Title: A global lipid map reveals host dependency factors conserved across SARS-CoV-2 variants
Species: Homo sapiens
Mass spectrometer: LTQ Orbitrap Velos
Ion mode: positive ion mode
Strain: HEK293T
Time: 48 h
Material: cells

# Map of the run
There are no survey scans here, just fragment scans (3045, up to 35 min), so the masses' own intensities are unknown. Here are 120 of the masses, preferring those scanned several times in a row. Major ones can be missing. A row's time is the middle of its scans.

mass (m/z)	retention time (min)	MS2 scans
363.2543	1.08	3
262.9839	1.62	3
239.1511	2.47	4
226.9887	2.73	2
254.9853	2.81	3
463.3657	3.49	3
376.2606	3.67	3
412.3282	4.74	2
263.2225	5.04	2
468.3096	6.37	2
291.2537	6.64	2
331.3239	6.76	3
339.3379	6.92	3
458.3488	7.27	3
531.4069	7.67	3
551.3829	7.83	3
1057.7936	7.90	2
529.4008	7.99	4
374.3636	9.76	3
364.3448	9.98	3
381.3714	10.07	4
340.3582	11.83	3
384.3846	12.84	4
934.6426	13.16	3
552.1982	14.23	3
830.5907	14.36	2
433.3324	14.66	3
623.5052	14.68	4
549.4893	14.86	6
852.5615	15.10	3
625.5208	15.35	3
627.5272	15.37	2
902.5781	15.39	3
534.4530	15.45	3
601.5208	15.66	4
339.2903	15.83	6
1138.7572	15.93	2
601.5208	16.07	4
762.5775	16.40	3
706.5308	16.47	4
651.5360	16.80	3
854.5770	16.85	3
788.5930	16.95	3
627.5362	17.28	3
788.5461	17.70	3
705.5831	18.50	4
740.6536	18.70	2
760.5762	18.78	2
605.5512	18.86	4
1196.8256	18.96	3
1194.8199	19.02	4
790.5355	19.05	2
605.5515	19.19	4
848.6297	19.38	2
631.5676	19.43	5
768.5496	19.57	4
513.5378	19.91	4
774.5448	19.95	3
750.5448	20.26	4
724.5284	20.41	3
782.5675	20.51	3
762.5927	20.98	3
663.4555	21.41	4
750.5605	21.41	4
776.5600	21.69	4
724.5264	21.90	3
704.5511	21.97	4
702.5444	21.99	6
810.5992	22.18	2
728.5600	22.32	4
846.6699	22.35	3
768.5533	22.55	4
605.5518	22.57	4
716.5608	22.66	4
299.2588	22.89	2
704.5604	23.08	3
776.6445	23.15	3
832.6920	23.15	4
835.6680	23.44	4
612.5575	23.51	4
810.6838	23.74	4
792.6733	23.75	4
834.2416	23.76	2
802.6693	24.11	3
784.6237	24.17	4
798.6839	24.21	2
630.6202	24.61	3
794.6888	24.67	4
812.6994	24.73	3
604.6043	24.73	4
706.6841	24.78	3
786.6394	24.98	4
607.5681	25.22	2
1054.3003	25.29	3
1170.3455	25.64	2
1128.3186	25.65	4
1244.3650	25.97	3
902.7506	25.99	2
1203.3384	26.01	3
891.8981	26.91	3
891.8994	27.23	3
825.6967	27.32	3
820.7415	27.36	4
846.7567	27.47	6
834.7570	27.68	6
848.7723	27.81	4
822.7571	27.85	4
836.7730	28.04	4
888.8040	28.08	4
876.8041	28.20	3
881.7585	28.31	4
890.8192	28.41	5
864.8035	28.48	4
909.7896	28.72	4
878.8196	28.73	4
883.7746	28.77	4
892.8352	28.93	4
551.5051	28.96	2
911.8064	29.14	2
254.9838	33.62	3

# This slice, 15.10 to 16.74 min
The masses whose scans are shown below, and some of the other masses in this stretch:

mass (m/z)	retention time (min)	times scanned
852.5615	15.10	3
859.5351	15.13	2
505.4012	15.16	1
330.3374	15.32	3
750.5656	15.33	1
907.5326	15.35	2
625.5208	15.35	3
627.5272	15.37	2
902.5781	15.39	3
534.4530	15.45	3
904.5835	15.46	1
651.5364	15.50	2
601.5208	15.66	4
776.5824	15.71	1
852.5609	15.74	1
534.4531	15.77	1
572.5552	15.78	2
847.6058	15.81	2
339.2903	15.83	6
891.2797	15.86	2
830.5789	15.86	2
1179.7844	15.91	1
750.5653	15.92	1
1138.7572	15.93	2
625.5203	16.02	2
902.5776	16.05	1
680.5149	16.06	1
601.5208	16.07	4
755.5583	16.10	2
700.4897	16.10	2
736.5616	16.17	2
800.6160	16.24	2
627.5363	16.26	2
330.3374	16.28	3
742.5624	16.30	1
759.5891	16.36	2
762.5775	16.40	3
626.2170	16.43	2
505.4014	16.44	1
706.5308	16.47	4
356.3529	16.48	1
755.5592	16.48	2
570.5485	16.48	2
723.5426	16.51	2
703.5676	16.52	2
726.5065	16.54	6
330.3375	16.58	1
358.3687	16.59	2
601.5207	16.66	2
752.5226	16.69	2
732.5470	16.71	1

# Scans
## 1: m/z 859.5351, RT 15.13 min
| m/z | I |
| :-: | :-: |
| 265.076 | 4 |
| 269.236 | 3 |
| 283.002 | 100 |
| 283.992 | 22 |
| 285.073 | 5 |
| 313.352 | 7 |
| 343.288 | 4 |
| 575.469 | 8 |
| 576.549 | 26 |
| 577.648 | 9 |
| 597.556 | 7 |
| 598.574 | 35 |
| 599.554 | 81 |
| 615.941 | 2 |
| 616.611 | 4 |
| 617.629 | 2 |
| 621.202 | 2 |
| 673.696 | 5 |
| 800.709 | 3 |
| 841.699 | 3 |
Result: Ion formula probably C45H80O13P+. This scan alone may not settle the call. (p = 0.73).
Peak assignments:
  283.002 C11H8O7P+
  285.073 C9H18O8P+
  575.469 C36H63O5+
  599.554 C37H76O3P+

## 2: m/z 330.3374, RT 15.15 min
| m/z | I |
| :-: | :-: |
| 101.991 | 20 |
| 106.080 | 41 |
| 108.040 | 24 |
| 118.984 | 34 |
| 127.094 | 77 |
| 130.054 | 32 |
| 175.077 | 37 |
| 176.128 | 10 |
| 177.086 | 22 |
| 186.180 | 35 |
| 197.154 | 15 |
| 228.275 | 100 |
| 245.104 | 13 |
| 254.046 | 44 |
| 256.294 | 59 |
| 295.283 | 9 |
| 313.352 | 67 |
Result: Ion formula probably C20H44NO2+. Some main peaks are unassigned, so the spectrum may be mixed.

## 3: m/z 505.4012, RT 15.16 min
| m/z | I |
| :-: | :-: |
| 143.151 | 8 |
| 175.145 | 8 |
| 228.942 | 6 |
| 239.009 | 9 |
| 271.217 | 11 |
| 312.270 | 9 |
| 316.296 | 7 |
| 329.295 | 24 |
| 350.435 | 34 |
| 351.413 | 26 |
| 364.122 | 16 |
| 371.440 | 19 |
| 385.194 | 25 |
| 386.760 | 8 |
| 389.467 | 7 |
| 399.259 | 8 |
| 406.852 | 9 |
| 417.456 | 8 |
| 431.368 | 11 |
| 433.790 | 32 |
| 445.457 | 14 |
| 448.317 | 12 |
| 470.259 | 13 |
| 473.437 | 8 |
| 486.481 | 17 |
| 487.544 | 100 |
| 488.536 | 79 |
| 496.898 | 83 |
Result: Ion formula probably C30H53N2O4+. This scan alone may not settle the call. Some main peaks are unassigned, so the spectrum may be mixed.

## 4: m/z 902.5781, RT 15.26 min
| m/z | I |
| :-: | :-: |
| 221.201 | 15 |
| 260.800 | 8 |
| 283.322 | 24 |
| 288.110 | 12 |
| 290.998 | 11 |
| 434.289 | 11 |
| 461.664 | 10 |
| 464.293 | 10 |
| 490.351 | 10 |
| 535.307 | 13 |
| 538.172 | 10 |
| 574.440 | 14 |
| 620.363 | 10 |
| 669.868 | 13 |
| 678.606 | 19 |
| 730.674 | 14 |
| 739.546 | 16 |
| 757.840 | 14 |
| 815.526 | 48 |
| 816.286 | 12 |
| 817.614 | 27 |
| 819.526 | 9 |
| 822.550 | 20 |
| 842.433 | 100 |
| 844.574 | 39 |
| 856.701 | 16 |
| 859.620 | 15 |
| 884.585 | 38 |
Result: Ion formula probably C47H85NO13P+.

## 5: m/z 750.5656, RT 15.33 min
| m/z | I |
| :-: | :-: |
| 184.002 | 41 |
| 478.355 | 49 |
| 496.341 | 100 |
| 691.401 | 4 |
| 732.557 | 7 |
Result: Ion formula probably C40H81NO9P+. This scan alone may not settle the call. (p = 0.83).
Peak assignments:
  496.341 C24H51NO7P+
  732.557 C40H79NO8P+ loss of H2O

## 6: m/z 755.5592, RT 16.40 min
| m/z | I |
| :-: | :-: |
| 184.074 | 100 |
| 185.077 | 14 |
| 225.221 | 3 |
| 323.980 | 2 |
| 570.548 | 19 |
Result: Tentative formulas, best first: C45H75N2O7+ 0.18.

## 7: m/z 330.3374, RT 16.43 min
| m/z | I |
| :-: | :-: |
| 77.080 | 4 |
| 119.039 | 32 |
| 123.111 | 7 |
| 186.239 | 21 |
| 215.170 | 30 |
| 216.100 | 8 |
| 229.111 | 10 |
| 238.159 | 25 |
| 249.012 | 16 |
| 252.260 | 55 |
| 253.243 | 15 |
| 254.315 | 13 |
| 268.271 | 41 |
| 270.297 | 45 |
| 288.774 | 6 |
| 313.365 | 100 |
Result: Ion formula probably C20H44NO2+. Some main peaks are unassigned, so the spectrum may be mixed.

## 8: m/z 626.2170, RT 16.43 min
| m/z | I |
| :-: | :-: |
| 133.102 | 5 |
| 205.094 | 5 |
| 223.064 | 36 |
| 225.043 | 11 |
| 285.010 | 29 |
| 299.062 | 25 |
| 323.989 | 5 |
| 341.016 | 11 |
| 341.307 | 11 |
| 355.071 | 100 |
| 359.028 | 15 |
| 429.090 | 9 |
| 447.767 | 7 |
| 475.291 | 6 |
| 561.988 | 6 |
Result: Likely siloxane background ion. (p = 0.95)

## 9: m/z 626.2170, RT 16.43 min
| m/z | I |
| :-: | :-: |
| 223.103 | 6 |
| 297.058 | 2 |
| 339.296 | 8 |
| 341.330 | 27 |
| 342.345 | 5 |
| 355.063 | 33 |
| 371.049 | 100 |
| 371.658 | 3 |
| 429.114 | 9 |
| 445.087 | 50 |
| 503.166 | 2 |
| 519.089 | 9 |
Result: Likely siloxane background ion. This scan alone may not settle the call. (p = 0.93)

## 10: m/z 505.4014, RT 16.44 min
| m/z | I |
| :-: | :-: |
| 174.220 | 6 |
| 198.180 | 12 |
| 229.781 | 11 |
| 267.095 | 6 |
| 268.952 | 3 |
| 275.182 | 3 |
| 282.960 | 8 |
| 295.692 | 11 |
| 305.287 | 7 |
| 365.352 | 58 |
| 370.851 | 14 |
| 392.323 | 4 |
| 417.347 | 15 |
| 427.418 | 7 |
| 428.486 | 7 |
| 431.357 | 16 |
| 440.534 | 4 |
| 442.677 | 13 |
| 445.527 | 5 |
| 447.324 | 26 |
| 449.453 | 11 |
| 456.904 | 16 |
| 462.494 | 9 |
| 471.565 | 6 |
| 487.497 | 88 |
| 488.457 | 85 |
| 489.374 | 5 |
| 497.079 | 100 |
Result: Ion formula probably C30H53N2O4+. This scan alone may not settle the call. Some main peaks are unassigned, so the spectrum may be mixed.

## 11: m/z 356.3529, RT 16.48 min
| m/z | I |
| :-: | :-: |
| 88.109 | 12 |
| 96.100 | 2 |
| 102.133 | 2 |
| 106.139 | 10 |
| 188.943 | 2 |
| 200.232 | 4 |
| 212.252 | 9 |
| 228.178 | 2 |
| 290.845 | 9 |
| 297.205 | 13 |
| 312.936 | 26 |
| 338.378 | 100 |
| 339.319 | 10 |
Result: Ion formula probably C22H46NO2+. Some main peaks are unassigned, so the spectrum may be mixed.

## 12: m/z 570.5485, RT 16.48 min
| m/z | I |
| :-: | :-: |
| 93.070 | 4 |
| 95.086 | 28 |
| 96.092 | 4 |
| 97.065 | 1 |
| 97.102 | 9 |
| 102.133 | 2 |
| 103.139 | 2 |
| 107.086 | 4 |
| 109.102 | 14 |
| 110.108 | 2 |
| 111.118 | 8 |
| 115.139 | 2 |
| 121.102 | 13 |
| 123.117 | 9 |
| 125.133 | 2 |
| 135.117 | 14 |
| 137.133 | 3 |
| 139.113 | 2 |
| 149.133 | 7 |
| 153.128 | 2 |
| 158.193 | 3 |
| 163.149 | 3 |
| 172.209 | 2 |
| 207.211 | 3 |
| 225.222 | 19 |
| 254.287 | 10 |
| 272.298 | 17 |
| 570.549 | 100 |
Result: Ion formula probably C35H72NO4+. This scan alone may not settle the call. (p = 0.66).
Peak assignments:
  93.070 C7H9+
  95.086 C7H11+
  97.065 C6H9O+
  97.102 C7H13+
  107.086 C8H11+
  109.102 C8H13+
  111.118 C8H15+
  121.102 C9H13+
  123.117 C9H15+
  125.133 C9H17+
  135.117 C10H15+
  137.133 C10H17+
  139.113 C9H15O+
  149.133 C11H17+
  153.128 C10H17O+
  163.149 C12H19+
  207.211 C15H27+
  225.222 C15H29O+
  570.549 C35H72NO4+ precursor

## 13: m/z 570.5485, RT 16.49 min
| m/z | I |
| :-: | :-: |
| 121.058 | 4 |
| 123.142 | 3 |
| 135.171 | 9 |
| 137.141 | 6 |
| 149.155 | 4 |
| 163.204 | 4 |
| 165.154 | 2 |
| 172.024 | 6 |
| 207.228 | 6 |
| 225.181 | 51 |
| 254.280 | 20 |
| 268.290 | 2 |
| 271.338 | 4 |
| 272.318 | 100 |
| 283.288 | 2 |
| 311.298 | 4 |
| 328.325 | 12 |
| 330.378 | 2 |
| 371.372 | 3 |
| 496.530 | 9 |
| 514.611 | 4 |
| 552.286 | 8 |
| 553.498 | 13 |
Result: Ion formula probably C35H72NO4+. This scan alone may not settle the call. Some main peaks are unassigned, so the spectrum may be mixed.

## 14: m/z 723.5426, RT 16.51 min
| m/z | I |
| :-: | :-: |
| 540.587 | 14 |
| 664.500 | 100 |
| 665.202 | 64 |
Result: The ion is C39H77N2NaO6P+. This scan alone may not settle the call.

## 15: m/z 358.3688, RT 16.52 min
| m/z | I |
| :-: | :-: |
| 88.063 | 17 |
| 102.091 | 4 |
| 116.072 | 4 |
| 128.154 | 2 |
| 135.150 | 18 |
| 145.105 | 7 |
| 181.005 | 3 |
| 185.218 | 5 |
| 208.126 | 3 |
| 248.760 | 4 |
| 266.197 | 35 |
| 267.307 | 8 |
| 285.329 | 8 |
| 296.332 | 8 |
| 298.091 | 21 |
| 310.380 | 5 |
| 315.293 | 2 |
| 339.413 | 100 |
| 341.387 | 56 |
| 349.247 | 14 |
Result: Ion formula probably C22H48NO2+.

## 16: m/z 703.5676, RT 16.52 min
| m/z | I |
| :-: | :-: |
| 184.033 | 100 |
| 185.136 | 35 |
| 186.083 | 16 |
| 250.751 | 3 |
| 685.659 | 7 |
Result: Ion formula probably C47H75O4+. This scan alone may not settle the call.

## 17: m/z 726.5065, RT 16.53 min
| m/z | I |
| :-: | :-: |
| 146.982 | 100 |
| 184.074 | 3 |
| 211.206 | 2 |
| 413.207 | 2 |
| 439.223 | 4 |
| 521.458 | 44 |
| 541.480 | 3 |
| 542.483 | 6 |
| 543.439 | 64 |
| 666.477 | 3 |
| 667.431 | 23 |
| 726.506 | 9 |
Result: C38H74NNaO8P+; most likely C38H74NO8P as [M+Na]+. No structure assigned. (p = 0.87). Class: Glycerophospholipids.
Peak assignments:
  146.982 C2H5NaO4P+
  521.458 C33H61O4+
  543.439 C33H60NaO4+
  667.431 C35H65NaO8P+ loss of C3H9N
  726.506 C38H74NNaO8P+ precursor

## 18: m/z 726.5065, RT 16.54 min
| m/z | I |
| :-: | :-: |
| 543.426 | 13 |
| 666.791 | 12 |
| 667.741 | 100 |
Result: Ion formula probably C38H74NNaO8P+. This scan alone may not settle the call. Some main peaks are unassigned, so the spectrum may be mixed.

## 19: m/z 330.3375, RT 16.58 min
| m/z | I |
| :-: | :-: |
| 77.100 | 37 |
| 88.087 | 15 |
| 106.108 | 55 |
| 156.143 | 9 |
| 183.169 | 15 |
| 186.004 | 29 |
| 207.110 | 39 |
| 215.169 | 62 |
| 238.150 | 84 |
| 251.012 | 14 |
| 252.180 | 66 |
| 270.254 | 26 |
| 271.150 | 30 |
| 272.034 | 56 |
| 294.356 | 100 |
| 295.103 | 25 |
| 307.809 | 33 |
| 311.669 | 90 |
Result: Ion formula probably C20H44NO2+. Some main peaks are unassigned, so the spectrum may be mixed.

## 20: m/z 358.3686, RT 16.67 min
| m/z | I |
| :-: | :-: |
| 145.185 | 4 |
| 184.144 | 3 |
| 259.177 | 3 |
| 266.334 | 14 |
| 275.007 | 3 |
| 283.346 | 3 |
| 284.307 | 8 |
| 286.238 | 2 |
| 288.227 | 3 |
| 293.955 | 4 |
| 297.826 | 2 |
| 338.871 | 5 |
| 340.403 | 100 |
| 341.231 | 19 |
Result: Ion formula probably C22H48NO2+.

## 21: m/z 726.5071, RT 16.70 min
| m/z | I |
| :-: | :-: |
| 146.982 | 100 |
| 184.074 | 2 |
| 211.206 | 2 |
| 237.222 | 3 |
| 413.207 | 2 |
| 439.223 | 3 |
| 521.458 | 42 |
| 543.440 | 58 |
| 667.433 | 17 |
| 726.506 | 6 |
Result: C38H74NNaO8P+; most likely C38H74NO8P as [M+Na]+. No structure assigned. (p = 0.87). Class: Glycerophospholipids.
Peak assignments:
  146.982 C2H5NaO4P+
  521.458 C33H61O4+
  543.440 C33H60NaO4+
  667.433 C35H65NaO8P+ loss of C3H9N
  726.506 C38H74NNaO8P+ precursor

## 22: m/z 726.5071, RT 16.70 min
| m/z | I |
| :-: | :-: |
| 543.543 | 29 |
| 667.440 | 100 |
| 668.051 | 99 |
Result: Ion formula probably C38H74NNaO8P+. This scan alone may not settle the call. Some main peaks are unassigned, so the spectrum may be mixed.

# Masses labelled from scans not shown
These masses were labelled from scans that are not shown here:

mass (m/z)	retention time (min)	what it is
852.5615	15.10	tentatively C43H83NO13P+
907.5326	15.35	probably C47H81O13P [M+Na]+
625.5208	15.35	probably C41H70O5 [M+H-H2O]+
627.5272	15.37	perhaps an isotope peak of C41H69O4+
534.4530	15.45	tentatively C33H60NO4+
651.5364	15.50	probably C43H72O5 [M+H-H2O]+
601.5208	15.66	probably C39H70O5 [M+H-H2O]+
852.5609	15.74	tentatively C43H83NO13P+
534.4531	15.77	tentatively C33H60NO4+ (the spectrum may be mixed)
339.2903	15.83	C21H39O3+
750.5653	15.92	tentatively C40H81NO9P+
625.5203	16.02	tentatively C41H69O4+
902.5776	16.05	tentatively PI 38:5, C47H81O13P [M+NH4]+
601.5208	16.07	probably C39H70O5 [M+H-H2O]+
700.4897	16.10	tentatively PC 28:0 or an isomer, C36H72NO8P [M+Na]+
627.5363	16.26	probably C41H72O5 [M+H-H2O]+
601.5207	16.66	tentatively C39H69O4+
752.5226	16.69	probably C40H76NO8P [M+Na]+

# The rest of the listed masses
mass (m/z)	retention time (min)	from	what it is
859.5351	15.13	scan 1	tentatively C45H80O13P+
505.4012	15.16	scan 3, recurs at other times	tentatively C30H53N2O4+ (the spectrum may be mixed) (perhaps background, or a peak's tail)
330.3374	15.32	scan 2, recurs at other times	tentatively C20H44NO2+ (the spectrum may be mixed) (perhaps background, or a peak's tail)
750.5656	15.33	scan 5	tentatively C40H81NO9P+
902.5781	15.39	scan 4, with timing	probably [M+NH4]+ of the molecule that gives 907.5326 (C47H81O13P)
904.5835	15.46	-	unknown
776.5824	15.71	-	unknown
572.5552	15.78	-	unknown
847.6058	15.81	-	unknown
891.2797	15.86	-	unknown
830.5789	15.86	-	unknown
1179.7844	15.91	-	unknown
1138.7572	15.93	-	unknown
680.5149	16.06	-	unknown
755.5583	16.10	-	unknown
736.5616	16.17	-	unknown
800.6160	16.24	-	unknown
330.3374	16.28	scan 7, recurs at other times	tentatively C20H44NO2+ (the spectrum may be mixed) (perhaps background, or a peak's tail)
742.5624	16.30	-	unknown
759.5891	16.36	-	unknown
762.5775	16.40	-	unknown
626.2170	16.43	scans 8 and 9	probably a siloxane background ion
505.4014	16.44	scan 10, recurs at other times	tentatively C30H53N2O4+ (the spectrum may be mixed) (perhaps background, or a peak's tail)
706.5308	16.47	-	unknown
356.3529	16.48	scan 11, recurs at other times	tentatively C22H46NO2+ (the spectrum may be mixed) (perhaps background, or a peak's tail)
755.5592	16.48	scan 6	unknown
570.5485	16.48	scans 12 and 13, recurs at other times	tentatively C35H72NO4+ (perhaps background, or a peak's tail)
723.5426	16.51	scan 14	probably C39H77N2NaO6P+
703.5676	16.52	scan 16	tentatively C47H75O4+
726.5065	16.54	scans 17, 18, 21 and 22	probably C38H74NO8P [M+Na]+
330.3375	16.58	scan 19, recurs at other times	tentatively C20H44NO2+ (the spectrum may be mixed) (perhaps background, or a peak's tail)
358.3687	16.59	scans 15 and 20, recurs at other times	tentatively C22H48NO2+ (perhaps background, or a peak's tail)
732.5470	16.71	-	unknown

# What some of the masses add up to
- At 15.35 min, 2 masses probably come from one molecule, C47H81O13P: 907.5326 [M+Na]+ and 902.5781 [M+NH4]+.